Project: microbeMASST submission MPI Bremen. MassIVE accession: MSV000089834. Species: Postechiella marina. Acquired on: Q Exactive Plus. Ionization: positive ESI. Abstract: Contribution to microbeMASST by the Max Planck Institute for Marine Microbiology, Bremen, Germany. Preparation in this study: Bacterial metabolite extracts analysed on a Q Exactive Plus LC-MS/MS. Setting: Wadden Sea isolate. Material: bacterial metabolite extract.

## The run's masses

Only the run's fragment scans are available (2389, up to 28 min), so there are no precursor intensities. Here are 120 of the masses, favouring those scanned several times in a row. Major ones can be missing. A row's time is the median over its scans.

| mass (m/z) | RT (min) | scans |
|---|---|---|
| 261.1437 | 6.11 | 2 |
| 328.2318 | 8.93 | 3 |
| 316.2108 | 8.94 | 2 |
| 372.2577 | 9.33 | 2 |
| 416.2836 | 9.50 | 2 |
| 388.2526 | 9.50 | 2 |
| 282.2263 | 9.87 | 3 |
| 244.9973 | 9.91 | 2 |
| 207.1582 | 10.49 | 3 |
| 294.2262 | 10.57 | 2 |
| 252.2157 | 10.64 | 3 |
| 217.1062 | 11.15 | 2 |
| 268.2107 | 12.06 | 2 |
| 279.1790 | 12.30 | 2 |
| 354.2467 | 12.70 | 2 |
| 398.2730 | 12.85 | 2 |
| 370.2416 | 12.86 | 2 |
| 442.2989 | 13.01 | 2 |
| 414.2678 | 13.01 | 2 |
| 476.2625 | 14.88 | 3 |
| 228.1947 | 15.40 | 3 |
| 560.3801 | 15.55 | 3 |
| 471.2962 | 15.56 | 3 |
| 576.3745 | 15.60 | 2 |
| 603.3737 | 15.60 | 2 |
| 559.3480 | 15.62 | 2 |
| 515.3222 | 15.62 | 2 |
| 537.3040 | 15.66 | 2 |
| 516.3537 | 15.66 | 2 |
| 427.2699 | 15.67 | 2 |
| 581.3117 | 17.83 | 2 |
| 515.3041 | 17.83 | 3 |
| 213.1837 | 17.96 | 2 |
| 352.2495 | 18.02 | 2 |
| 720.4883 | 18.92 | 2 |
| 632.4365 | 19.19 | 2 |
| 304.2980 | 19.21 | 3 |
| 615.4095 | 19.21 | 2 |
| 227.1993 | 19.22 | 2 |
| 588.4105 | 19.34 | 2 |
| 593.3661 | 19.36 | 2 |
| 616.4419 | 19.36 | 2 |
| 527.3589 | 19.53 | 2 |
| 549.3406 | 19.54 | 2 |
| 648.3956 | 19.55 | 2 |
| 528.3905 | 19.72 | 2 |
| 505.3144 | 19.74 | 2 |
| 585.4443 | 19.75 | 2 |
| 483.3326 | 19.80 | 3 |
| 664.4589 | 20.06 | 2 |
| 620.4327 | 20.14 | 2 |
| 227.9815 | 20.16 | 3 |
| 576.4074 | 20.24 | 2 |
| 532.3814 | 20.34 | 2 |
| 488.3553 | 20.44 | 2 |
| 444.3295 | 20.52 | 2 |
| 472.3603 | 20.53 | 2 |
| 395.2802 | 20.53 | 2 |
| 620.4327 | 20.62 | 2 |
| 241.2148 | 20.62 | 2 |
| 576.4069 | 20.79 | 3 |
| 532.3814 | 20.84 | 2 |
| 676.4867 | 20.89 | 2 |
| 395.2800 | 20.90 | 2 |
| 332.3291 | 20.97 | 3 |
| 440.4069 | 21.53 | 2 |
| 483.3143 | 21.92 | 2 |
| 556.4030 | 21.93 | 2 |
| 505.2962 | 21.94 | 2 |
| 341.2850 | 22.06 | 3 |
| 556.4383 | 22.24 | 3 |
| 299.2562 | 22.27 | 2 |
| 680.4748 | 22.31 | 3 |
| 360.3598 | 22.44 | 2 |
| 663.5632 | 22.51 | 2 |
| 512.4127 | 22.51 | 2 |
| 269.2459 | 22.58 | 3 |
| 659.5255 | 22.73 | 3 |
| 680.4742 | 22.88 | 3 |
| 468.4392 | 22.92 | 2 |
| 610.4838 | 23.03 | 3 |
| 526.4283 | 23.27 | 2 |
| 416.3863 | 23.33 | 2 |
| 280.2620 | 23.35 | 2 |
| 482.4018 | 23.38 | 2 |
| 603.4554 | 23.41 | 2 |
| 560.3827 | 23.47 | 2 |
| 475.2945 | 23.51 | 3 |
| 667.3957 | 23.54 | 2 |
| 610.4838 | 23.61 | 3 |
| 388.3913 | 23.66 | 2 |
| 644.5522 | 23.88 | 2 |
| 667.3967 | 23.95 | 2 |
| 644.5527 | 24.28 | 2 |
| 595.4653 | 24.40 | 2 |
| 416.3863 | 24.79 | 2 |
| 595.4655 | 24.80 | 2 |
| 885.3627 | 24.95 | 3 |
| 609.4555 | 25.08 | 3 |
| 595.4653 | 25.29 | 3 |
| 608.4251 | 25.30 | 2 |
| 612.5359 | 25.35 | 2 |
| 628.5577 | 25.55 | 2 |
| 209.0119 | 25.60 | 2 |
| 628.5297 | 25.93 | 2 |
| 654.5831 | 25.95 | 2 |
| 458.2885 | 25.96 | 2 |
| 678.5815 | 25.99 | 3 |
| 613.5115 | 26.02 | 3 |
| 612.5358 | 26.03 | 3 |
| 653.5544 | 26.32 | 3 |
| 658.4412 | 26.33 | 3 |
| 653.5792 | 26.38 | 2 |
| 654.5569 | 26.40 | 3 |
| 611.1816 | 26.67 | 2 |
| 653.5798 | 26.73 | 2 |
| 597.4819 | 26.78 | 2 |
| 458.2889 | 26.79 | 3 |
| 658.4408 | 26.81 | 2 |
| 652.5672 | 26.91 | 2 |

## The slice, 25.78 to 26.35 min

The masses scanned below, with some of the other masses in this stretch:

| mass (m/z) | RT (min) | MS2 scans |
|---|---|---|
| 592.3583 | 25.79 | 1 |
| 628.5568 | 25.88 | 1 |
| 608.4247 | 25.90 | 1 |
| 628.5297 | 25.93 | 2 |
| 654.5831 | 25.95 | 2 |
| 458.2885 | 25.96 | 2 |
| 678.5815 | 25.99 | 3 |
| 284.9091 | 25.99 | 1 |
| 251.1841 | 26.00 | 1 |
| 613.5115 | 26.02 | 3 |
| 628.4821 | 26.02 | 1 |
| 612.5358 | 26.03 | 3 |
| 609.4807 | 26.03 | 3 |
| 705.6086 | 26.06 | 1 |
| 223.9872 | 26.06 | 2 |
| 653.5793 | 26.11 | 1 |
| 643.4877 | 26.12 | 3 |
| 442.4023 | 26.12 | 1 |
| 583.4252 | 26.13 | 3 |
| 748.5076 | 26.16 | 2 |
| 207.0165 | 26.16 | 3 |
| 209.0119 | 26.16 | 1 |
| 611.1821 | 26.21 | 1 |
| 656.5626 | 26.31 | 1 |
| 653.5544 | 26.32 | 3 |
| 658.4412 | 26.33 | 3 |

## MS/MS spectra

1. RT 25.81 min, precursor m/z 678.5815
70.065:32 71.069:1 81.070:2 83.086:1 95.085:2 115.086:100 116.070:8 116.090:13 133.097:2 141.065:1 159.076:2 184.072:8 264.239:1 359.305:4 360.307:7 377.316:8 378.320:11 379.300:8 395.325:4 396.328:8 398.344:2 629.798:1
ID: Likely formula C41H76N2O5 ([M+H]+, ion C41H77N2O5+). The selected precursor is its M+1 isotope peak. (p = 0.79)

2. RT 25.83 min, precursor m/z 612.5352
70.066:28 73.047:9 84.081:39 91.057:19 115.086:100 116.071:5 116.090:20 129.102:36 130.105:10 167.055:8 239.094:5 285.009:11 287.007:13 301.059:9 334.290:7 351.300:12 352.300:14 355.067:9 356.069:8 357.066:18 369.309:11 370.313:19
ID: Tentatively 5-amino-2-(9-undecanoyloxyicosanoylamino)pentanoic acid, CCCCCCCCCCCC(CCCCCCCC(=O)NC(CCCN)C(=O)O)OC(=O)CCCCCCCCCC or a related isomer (C36H70N2O5, [M+H]+). (p = 0.52) Likely class: Carboxylic acids and derivatives. The selected precursor is its M+1 isotope peak.

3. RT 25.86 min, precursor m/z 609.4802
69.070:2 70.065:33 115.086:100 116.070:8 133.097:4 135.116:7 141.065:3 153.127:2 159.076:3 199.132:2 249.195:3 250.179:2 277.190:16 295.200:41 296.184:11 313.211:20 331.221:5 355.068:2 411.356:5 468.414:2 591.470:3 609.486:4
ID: Likely formula C35H64N2O6 ([M+H]+, ion C35H65N2O6+). (p = 0.81). Likely class: Carboxylic acids and derivatives.
Annotated peaks:
  70.065 C4H8N+
  115.086 C5H11N2O+
  116.070 C5H10NO2+
  135.116 C10H15+
  277.190 C16H25N2O2+
  295.200 C16H27N2O3+
  296.184 C16H26NO4+
  313.211 C16H29N2O4+
  331.221 C16H31N2O5+
  411.356 C24H47N2O3+ loss of C11H18O3
  609.486 C35H65N2O6+ precursor

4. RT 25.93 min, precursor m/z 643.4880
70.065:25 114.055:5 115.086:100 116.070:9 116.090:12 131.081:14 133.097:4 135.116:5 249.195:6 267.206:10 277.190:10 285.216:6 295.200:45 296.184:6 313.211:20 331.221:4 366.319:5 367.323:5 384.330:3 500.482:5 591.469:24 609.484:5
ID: Ion formula probably C35H67N2O8+. This ion alone may not settle the call. (p = 0.73).
Annotated peaks:
  70.065 C4H8N+
  114.055 C5H8NO2+
  115.086 C5H11N2O+
  116.070 C5H10NO2+
  131.081 C5H11N2O2+
  135.116 C10H15+
  249.195 C15H25N2O+
  267.206 C15H27N2O2+
  277.190 C16H25N2O2+
  285.216 C15H29N2O3+
  295.200 C16H27N2O3+
  296.184 C16H26NO4+
  313.211 C16H29N2O4+
  331.221 C16H31N2O5+
  500.482 C34H62NO+ loss of CH5NO7

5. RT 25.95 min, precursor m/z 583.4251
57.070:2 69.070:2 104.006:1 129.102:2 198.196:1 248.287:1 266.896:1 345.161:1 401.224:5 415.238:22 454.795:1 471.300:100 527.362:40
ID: Likely formula C37H59O3P ([M+H]+, ion C37H60O3P+). (p = 0.83). Likely class: Benzene and substituted derivatives.
Possible structures for C37H59O3P [M+H]+ (probability):
  0.19 CCCCC(CC)COP1Oc2c(cc(C(C)(C)C)cc2C(C)(C)C)Cc2cc(C(C)(C)C)cc(C(C)(C)C)c2O1
  0.11 CCCCCCCCOP1Oc2c(cc(C(C)(C)C)cc2C(C)(C)C)Cc2cc(C(C)(C)C)cc(C(C)(C)C)c2O1
  0.03 CCCCCCCCOc1c(C(C)(C)C)cc(C(C)(C)C)c2c1Cc1cc(C(C)(C)C)cc(C(C)(C)C)c1OPO2
  0.67 other
Annotated peaks:
  401.224 C24H34O3P+ loss of C13H26
  415.238 C25H36O3P+ loss of C12H24
  471.300 C29H44O3P+ loss of C8H16
  527.362 C33H52O3P+ loss of C4H8

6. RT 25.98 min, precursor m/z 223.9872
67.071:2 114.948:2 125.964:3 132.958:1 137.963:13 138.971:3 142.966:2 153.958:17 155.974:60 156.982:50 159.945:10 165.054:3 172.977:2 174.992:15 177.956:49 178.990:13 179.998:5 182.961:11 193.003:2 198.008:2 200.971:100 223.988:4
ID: Likely inorganic or metal-containing ion. (p = 0.80)

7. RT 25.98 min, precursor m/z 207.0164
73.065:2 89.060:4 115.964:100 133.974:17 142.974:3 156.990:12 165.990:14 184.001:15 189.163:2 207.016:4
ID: Likely inorganic or metal-containing ion. (p = 0.80)

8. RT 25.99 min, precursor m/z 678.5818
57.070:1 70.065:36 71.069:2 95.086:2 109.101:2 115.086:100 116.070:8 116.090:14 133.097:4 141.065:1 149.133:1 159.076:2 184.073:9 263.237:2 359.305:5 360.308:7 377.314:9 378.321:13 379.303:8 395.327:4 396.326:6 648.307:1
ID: Likely formula C41H76N2O5 ([M+H]+, ion C41H77N2O5+). The selected precursor is its M+1 isotope peak. (p = 0.79)

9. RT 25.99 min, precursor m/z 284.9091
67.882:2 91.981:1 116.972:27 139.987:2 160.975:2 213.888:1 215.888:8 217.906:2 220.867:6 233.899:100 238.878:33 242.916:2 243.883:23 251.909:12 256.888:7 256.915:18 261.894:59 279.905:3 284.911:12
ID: Likely inorganic or metal-containing ion. (p = 0.80)

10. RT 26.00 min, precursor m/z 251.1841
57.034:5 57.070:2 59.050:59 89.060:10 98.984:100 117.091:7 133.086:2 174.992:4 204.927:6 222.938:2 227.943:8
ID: Composition C12H27O5+; not identified further. Some main peaks are unassigned, so the spectrum may be mixed.

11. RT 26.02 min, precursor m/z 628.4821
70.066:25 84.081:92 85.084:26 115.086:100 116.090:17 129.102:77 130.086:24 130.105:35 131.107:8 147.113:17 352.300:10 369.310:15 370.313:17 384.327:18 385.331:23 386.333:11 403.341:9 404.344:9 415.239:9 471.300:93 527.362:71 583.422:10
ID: By mass alone: 147.113 C6H15N2O2+, 115.086 C5H11N2O+, 84.081 C5H10N+, 70.066 C4H8N+. Often a marker: 84.081 (lysine or pipecolate immonium), 70.066 (proline immonium); isomers are possible.

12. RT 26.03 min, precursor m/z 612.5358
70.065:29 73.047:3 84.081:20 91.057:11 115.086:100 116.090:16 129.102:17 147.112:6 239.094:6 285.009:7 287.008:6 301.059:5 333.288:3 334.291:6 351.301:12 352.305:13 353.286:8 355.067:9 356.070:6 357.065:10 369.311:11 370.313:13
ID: Likely formula C36H70N2O5 ([M+H]+, ion C36H71N2O5+). (p = 0.90) Likely class: Carboxylic acids and derivatives. The selected precursor is its M+1 isotope peak.

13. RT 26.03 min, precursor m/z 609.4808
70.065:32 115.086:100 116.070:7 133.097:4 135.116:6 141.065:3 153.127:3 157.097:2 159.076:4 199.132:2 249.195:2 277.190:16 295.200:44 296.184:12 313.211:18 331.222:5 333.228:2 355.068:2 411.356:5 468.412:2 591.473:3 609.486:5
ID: Likely formula C35H64N2O6 ([M+H]+, ion C35H65N2O6+). (p = 0.81).
Annotated peaks:
  70.065 C4H8N+
  115.086 C5H11N2O+
  116.070 C5H10NO2+
  133.097 C5H13N2O2+
  135.116 C10H15+
  277.190 C16H25N2O2+
  295.200 C16H27N2O3+
  296.184 C16H26NO4+
  313.211 C16H29N2O4+
  331.222 C16H31N2O5+
  411.356 C24H47N2O3+ loss of C11H18O3
  609.486 C35H65N2O6+ precursor

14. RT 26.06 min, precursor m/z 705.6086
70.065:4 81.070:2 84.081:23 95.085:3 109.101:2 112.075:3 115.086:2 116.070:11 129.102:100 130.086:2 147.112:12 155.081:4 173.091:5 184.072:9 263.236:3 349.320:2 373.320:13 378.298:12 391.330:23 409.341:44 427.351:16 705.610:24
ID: Likely formula C43H80N2O5 ([M+H]+, ion C43H81N2O5+). (p = 0.77).
Annotated peaks:
  84.081 C5H10N+
  116.070 C5H10NO2+
  129.102 C6H13N2O+
  147.112 C6H15N2O2+
  155.081 C7H11N2O2+
  173.091 C7H13N2O3+
  373.320 C24H41N2O+
  378.298 C23H40NO3+
  391.330 C24H43N2O2+
  409.341 C24H45N2O3+
  427.351 C24H47N2O4+
  705.610 C43H81N2O5+ precursor

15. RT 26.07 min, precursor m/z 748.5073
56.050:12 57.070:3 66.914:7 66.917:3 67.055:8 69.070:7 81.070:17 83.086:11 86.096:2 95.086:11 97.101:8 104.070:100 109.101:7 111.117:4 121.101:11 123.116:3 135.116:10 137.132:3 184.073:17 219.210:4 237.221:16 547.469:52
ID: By mass alone: 135.116 C10H15+, 121.101 C9H13+, 109.101 C8H13+, 104.070 C4H10NO2+, 97.101 C7H13+, 95.086 C7H11+, 83.086 C6H11+, 81.070 C6H9+, 69.070 C5H9+, 67.055 C5H7+, 56.050 C3H6N+. Tentative formulas, best first: C39H75NO10P+ 0.33.

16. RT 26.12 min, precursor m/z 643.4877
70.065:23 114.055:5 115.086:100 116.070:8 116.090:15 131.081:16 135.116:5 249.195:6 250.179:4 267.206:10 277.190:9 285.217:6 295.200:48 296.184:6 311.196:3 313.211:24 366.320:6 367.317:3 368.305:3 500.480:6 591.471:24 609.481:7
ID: By mass alone: 135.116 C10H15+, 131.081 C5H11N2O2+, 116.070 C5H10NO2+, 115.086 C5H11N2O+, 114.055 C5H8NO2+, 70.065 C4H8N+. Often a marker: 70.065 (proline immonium); isomers are possible. Tentative formulas, best first: C35H67N2O8+ 0.11.

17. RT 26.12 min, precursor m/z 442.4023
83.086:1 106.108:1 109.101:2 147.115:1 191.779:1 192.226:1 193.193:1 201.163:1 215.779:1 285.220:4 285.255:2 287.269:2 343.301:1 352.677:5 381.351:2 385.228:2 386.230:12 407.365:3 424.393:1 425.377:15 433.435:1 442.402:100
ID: Ion formula probably C30H52NO+. (p = 0.83).
Possible structures for C30H51NO [M+H]+ (probability):
  0.16 C=C(C)C1CCC2(CO)CCC3(C)C(CCC4C5(C)CCC(N)C(C)(C)C5CCC43C)C12
  0.10 CC1(C)CCC23CCC4(C)C(CCC5C6(C)CCC(N)C(C)(C)C6CCC54C)C2C1OC3
  0.09 CC(C)=CCCC(C)C1CC(N)C2(C)C3=C(CCC12C)C1(C)CCC(O)C(C)(C)C1CC3
  0.65 other
Annotated peaks:
  83.086 C6H11+
  109.101 C8H13+
  193.193 C14H25+
  201.163 C15H21+
  285.220 C20H29O+ loss of C10H23N
  285.255 C21H33+ loss of C9H19NO
  381.351 C28H45+ loss of C2H7NO
  407.365 C30H47+ loss of H2O + NH3
  424.393 C30H50N+ loss of H2O
  425.377 C30H49O+ loss of NH3
  442.402 C30H52NO+ precursor

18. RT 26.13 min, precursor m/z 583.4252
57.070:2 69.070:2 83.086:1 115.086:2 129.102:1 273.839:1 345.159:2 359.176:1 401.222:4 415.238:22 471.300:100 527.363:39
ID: Likely formula C37H59O3P ([M+H]+, ion C37H60O3P+). (p = 0.83). Likely class: Benzene and substituted derivatives.
Possible structures for C37H59O3P [M+H]+ (probability):
  0.19 CCCCC(CC)COP1Oc2c(cc(C(C)(C)C)cc2C(C)(C)C)Cc2cc(C(C)(C)C)cc(C(C)(C)C)c2O1
  0.11 CCCCCCCCOP1Oc2c(cc(C(C)(C)C)cc2C(C)(C)C)Cc2cc(C(C)(C)C)cc(C(C)(C)C)c2O1
  0.03 CCCCCCCCOc1c(C(C)(C)C)cc(C(C)(C)C)c2c1Cc1cc(C(C)(C)C)cc(C(C)(C)C)c1OPO2
  0.67 other
Annotated peaks:
  415.238 C25H36O3P+ loss of C12H24
  471.300 C29H44O3P+ loss of C8H16
  527.363 C33H52O3P+ loss of C4H8

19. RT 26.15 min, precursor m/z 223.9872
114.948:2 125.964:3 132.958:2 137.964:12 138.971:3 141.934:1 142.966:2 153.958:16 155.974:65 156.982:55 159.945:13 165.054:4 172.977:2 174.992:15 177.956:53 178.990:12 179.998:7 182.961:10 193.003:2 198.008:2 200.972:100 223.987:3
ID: Likely inorganic or metal-containing ion. (p = 0.80)

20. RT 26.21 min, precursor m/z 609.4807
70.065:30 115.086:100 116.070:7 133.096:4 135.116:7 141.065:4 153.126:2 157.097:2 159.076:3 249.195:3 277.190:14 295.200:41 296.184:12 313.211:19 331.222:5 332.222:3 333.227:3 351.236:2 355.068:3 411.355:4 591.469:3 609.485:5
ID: Likely formula C35H64N2O6 ([M+H]+, ion C35H65N2O6+). (p = 0.81). Likely class: Carboxylic acids and derivatives.
Annotated peaks:
  70.065 C4H8N+
  115.086 C5H11N2O+
  116.070 C5H10NO2+
  135.116 C10H15+
  277.190 C16H25N2O2+
  295.200 C16H27N2O3+
  296.184 C16H26NO4+
  313.211 C16H29N2O4+
  331.222 C16H31N2O5+
  411.355 C24H47N2O3+ loss of C11H18O3
  609.485 C35H65N2O6+ precursor

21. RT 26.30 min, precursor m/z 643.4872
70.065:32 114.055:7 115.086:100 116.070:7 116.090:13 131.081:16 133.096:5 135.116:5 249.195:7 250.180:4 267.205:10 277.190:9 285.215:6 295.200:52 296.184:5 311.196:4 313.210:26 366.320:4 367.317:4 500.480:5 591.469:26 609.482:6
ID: Ion formula probably C35H67N2O8+. This ion alone may not settle the call. (p = 0.69).
Annotated peaks:
  70.065 C4H8N+
  114.055 C5H8NO2+
  115.086 C5H11N2O+
  116.070 C5H10NO2+
  131.081 C5H11N2O2+
  133.096 C5H13N2O2+
  135.116 C10H15+
  249.195 C15H25N2O+
  267.205 C15H27N2O2+
  277.190 C16H25N2O2+
  285.215 C15H29N2O3+
  295.200 C16H27N2O3+
  296.184 C16H26NO4+
  313.210 C16H29N2O4+
  500.480 C34H62NO+ loss of CH5NO7

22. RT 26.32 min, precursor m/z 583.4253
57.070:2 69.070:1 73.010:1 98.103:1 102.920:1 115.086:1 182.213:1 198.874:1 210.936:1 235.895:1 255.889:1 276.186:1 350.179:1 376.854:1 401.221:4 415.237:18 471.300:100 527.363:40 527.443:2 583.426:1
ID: Likely formula C37H59O3P ([M+H]+, ion C37H60O3P+). (p = 0.83). Likely class: Benzene and substituted derivatives.
Possible structures for C37H59O3P [M+H]+ (probability):
  0.19 CCCCC(CC)COP1Oc2c(cc(C(C)(C)C)cc2C(C)(C)C)Cc2cc(C(C)(C)C)cc(C(C)(C)C)c2O1
  0.11 CCCCCCCCOP1Oc2c(cc(C(C)(C)C)cc2C(C)(C)C)Cc2cc(C(C)(C)C)cc(C(C)(C)C)c2O1
  0.03 CCCCCCCCOc1c(C(C)(C)C)cc(C(C)(C)C)c2c1Cc1cc(C(C)(C)C)cc(C(C)(C)C)c1OPO2
  0.67 other
Annotated peaks:
  401.221 C24H34O3P+ loss of C13H26
  415.237 C25H36O3P+ loss of C12H24
  471.300 C29H44O3P+ loss of C8H16
  527.363 C33H52O3P+ loss of C4H8
  583.426 C37H60O3P+ precursor

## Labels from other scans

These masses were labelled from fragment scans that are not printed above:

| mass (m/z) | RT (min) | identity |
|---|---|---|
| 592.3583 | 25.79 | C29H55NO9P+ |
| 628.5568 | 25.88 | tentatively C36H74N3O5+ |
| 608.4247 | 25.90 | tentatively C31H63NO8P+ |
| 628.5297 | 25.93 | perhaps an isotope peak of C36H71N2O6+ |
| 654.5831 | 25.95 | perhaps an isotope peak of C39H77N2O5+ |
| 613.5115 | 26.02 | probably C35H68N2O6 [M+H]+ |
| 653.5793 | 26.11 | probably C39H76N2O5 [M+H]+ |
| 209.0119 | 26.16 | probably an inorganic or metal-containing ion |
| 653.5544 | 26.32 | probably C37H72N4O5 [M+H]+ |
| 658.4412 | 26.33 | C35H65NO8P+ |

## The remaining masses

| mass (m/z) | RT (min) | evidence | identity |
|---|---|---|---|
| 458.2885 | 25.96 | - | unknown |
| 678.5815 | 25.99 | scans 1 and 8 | perhaps an isotope peak of C41H77N2O5+ |
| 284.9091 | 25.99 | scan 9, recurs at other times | probably an inorganic or metal-containing ion (perhaps background, or a peak's tail) |
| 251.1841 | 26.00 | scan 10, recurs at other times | probably C12H27O5+ (the spectrum may be mixed) (perhaps background, or a peak's tail) |
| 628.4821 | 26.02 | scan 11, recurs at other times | unknown (perhaps background, or a peak's tail) |
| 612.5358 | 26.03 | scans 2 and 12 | perhaps an isotope peak of C36H71N2O5+ |
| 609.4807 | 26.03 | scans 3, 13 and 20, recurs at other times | probably C35H64N2O6 [M+H]+ (perhaps background, or a peak's tail) |
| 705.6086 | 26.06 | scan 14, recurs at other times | probably C43H80N2O5 [M+H]+ (perhaps background, or a peak's tail) |
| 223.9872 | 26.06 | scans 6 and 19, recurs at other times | probably an inorganic or metal-containing ion (perhaps background, or a peak's tail) |
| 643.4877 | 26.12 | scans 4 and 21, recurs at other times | tentatively C35H67N2O8+ (perhaps background, or a peak's tail) |
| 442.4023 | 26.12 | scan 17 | tentatively C30H52NO+ |
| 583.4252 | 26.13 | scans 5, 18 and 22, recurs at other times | probably C37H59O3P [M+H]+ (perhaps background, or a peak's tail) |
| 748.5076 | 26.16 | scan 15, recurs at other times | unknown (perhaps background, or a peak's tail) |
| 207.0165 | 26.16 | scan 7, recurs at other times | probably an inorganic or metal-containing ion (perhaps background, or a peak's tail) |
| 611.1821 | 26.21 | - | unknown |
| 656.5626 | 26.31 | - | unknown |